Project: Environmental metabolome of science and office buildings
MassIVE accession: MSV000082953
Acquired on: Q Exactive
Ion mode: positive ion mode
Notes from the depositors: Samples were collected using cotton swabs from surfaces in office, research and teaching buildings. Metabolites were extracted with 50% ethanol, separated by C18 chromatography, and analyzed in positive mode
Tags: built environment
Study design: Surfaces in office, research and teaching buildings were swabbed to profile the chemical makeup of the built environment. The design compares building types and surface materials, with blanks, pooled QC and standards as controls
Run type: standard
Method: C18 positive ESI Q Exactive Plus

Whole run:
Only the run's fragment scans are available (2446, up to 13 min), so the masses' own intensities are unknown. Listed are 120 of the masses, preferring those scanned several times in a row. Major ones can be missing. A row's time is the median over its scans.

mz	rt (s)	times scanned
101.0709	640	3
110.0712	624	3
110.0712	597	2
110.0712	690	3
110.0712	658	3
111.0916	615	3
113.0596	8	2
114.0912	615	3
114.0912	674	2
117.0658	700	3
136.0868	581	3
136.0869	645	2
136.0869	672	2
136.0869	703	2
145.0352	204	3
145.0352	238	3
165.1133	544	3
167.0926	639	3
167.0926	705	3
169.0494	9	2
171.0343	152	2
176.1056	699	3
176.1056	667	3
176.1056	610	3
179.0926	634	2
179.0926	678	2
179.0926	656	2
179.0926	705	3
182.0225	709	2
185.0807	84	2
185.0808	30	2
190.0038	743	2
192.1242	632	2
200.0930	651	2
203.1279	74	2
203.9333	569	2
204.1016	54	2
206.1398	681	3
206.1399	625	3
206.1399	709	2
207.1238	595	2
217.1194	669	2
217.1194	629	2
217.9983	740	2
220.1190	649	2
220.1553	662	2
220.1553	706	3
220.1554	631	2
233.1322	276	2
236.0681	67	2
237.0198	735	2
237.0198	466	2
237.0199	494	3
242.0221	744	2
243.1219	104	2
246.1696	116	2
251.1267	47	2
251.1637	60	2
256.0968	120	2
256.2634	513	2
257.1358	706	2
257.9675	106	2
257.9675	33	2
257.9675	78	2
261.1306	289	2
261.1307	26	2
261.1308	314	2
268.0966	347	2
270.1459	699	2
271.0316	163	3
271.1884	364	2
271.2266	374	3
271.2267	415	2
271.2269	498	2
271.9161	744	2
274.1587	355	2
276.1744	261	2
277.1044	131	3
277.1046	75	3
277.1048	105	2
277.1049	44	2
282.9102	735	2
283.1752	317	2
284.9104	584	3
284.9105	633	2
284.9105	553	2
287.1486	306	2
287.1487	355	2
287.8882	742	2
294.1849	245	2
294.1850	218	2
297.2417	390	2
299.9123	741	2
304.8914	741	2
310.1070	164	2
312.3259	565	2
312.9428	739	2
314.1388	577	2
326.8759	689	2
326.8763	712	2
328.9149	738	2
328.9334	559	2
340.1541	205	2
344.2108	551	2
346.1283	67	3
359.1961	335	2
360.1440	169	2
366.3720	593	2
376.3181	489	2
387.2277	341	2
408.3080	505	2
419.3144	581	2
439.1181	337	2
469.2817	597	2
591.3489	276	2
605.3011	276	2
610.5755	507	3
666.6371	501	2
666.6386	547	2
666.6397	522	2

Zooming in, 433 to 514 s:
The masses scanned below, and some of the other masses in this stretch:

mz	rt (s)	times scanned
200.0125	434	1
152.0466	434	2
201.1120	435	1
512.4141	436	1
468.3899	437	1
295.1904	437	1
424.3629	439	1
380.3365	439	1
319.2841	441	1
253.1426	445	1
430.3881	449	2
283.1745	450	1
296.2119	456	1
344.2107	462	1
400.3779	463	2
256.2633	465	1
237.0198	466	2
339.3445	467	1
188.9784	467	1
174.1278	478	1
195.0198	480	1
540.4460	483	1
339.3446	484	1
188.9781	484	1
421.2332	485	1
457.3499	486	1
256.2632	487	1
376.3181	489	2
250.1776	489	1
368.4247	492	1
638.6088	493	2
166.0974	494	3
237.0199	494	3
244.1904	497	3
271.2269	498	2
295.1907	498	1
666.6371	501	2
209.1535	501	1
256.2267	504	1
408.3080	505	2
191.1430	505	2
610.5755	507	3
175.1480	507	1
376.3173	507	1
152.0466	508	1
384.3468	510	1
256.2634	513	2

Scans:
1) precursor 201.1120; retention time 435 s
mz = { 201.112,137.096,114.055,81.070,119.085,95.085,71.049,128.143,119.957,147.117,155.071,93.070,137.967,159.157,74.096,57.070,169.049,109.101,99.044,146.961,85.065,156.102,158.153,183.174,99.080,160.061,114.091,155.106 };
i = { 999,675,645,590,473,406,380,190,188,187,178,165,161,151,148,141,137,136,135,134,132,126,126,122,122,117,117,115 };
Mass differences fit CH2O2 to 155.106, C2H6O to 155.071, CH2O2 + H2O to 137.096. Fragments with one fitting formula: 147.117 C11H15+, 137.096 C9H13O+, 95.085 C7H11+, 81.070 C6H9+, 71.049 C4H7O+.

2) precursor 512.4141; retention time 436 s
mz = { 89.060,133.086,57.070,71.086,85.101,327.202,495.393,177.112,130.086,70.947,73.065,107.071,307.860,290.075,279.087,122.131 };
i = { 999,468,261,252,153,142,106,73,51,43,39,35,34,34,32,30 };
Ion formula C26H58NO8+; adduct and structure open. Estimated probability 1.00. Likely class: Organooxygen compounds.

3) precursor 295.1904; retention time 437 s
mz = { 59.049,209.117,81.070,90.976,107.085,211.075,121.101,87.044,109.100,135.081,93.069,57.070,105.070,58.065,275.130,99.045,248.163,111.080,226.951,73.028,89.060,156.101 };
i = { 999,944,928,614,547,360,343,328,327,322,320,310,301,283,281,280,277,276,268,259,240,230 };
Likely formula C17H26O4 ([M+H]+, ion C17H27O4+). Estimated probability 0.94.
Candidates for C17H26O4 [M+H]+, with the chance of each: Phytuberin, CC(=O)OC(C)(C)C1CCC2(C)COC3(C)C=COC23C1, p=0.07 | C=C1C(C)CCC2(C)C1CC=C1C(OC)OC(OC)C12O, p=0.05 | C=CCOC(=O)CCC(=O)OC(C)(C=C)CCC=C(C)C, p=0.03 | something else, p=0.85

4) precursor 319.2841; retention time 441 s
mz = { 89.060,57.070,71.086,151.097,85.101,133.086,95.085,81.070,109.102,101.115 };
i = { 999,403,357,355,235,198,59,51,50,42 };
Triethylene Glycol Monododecyl Ether, C18H38O4, [M+H]+, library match (level 2). SMILES CCCCCCCCCCCCOCCOCCOCCO The spectrum does not place double bonds or branches.

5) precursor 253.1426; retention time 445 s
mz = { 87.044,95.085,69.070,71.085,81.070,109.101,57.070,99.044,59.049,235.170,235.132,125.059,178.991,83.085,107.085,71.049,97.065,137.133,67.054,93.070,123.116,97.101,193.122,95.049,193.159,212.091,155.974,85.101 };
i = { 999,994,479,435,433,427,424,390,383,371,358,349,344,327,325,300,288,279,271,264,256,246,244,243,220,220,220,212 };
Mass differences fit H2O to 235.132, C2H4O2 to 193.122, C6H10O4 to 107.085. Best ion formula, uncertain: C14H21O4+. Estimated probability 0.80.

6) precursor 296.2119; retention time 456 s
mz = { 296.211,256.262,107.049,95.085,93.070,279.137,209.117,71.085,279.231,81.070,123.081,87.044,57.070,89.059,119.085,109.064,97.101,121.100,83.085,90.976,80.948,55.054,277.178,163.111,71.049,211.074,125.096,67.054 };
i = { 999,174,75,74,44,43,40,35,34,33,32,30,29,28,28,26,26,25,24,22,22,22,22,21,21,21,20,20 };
Fragments with one fitting formula: 95.085 C7H11+, 93.070 C7H9+, 87.044 C4H7O2+, 81.070 C6H9+, 71.085 C5H11+.

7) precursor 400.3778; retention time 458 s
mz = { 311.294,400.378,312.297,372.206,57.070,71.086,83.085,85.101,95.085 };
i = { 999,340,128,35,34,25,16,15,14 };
Ion formula C24H50NO3+; adduct and structure open. Estimated probability 0.98.
Candidates for C24H50NO3 [M]+, with the chance of each: 2-hydroxyethyl-dimethyl-(2-octadecanoyloxyethyl)azanium, CCCCCCCCCCCCCCCCCC(=O)OCC[N+](C)(C)CCO, p=0.42 | something else, p=0.58

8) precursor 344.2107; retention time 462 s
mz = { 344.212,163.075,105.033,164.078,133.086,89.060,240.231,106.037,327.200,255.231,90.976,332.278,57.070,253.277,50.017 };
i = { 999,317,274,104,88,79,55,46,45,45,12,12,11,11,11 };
Fragments with one fitting formula: 133.086 C6H13O3+, 89.060 C4H9O2+. Often a marker: 133.086 (polyethylene glycol unit), 89.060 (polyethylene glycol unit); isomers are possible.

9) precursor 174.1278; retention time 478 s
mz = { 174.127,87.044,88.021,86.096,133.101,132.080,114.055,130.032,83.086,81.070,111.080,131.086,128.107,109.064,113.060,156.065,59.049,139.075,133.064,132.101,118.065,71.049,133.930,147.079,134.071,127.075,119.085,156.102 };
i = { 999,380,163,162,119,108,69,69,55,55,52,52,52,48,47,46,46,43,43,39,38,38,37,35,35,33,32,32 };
Mass differences fit C3H6 to 132.080. Best ion formula, uncertain: C12H16N+. This spectrum alone may not be enough to confirm it.

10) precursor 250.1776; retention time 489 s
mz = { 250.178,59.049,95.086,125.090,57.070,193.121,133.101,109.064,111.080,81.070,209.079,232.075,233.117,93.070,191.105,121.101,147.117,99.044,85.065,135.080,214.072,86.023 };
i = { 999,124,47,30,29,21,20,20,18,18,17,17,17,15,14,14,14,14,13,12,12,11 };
Ion formula C13H25NNaO2+; adduct and structure open. Another ion of the same compound would help confirm this. Estimated probability 0.96.

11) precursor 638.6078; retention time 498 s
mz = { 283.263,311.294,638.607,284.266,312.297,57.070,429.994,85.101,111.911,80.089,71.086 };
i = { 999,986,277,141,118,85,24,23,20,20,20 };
Ion formula C40H80NO4+; adduct and structure open. Estimated probability 0.95.

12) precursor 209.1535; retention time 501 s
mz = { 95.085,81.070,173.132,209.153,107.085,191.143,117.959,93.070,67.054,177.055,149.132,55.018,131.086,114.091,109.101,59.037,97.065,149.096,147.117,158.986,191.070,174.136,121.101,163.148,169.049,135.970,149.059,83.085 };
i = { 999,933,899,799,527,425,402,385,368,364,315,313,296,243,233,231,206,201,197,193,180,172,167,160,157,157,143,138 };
Ion formula C13H21O2+; adduct and structure open. Estimated probability 1.00.

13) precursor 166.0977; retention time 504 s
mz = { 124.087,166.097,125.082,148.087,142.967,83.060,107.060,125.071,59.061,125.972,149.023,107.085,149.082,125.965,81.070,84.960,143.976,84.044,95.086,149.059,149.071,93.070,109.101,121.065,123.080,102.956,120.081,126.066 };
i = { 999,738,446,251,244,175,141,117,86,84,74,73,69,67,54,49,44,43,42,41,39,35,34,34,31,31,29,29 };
Likely formula C8H11N3O ([M+H]+, ion C8H12N3O+). Estimated probability 0.94.

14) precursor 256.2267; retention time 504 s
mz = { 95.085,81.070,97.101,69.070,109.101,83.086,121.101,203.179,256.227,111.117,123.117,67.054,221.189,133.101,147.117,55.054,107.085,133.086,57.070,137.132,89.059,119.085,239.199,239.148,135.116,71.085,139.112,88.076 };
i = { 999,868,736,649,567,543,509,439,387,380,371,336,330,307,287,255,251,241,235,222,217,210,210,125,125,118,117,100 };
Ion formula C15H30NO2+; adduct and structure open. Estimated probability 1.00.

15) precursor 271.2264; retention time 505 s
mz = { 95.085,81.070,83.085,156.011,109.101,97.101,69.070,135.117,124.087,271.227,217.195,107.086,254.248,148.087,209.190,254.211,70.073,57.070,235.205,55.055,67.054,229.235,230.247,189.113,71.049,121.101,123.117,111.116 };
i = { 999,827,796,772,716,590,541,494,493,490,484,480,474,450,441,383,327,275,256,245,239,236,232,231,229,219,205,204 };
Ion formula C16H31O3+; adduct and structure open. Estimated probability 0.98.

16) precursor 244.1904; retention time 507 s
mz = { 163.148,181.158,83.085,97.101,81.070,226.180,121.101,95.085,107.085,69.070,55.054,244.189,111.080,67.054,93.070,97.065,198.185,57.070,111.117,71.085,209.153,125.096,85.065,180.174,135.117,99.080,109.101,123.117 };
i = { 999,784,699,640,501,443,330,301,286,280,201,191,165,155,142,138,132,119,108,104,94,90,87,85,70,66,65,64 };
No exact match. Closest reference: Brassylic acid, O=C(O)CCCCCCCCCCCC(=O)O ([M+H]+ 245.1747), shifted by -0.9840 (+HN -O). (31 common, 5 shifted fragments) Likely C13H25NO3, observed as [M+H]+. Suggests O replaced by NH (such as acid to amide). The formula is firmer than the structure.

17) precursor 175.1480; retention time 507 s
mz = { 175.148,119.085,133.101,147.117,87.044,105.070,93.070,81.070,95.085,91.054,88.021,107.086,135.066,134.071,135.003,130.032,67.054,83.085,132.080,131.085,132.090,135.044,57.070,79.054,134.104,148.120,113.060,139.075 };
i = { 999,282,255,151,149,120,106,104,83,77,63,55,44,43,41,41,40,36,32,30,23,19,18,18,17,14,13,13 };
Ion formula C13H19+; adduct and structure open. May be an in-source fragment. Estimated probability 1.00.

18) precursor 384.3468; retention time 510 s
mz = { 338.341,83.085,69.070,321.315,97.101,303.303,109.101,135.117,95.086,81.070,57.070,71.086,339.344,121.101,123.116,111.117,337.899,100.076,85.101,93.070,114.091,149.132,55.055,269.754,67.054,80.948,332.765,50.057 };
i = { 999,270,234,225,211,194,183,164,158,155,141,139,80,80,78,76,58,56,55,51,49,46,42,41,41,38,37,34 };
Likely formula C23H45NO3 ([M+H]+, ion C23H46NO3+). Estimated probability 0.96.

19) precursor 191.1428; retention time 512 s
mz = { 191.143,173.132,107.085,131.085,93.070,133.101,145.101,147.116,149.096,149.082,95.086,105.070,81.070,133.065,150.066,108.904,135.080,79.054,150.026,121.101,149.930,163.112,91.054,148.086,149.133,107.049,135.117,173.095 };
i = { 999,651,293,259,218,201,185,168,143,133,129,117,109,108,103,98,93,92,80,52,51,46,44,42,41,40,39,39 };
Ion formula C13H19O+; adduct and structure open. Estimated probability 1.00.

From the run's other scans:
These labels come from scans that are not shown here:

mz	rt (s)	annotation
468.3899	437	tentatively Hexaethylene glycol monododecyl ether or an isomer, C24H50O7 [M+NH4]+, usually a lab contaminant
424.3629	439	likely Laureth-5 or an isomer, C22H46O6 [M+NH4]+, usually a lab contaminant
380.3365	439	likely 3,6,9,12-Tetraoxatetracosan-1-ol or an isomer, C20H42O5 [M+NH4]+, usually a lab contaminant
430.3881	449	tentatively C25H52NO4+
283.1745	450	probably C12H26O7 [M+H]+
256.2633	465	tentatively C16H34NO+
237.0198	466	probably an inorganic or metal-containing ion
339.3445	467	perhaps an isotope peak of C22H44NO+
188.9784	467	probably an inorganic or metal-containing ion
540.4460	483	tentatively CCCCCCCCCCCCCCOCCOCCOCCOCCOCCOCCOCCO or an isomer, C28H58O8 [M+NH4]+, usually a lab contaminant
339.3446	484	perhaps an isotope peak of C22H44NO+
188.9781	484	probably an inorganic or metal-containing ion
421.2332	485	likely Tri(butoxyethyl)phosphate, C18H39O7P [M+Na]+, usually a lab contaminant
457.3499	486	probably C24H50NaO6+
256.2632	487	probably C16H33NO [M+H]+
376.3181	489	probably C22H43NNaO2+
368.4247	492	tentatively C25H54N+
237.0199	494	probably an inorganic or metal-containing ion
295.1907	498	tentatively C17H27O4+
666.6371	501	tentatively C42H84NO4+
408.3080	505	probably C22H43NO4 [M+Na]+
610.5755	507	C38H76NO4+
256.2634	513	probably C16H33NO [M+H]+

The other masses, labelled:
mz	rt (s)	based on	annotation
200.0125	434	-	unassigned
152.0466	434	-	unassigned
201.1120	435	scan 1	unassigned
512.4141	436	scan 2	C26H58NO8+
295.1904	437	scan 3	probably C17H26O4 [M+H]+
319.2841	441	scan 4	putatively Triethylene Glycol Monododecyl Ether or an isomer, C18H38O4 [M+H]+, usually a lab contaminant
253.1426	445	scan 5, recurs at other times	tentatively C14H21O4+ (perhaps background, or a peak's tail)
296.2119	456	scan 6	unassigned
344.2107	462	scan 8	unassigned
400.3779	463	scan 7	C24H50NO3+
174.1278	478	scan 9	tentatively C12H16N+
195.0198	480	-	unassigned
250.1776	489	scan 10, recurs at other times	probably C13H25NNaO2+ (perhaps background, or a peak's tail)
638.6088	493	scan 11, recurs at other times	C40H80NO4+ (perhaps background, or a peak's tail)
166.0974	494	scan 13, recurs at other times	probably C8H11N3O [M+H]+ (perhaps background, or a peak's tail)
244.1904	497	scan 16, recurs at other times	probably C13H25NO3 [M+H]+ (perhaps background, or a peak's tail)
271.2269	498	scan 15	C16H31O3+
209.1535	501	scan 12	C13H21O2+
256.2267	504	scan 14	C15H30NO2+
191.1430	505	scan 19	C13H19O+
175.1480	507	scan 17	C13H19+
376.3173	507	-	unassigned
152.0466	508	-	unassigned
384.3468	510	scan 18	probably C23H45NO3 [M+H]+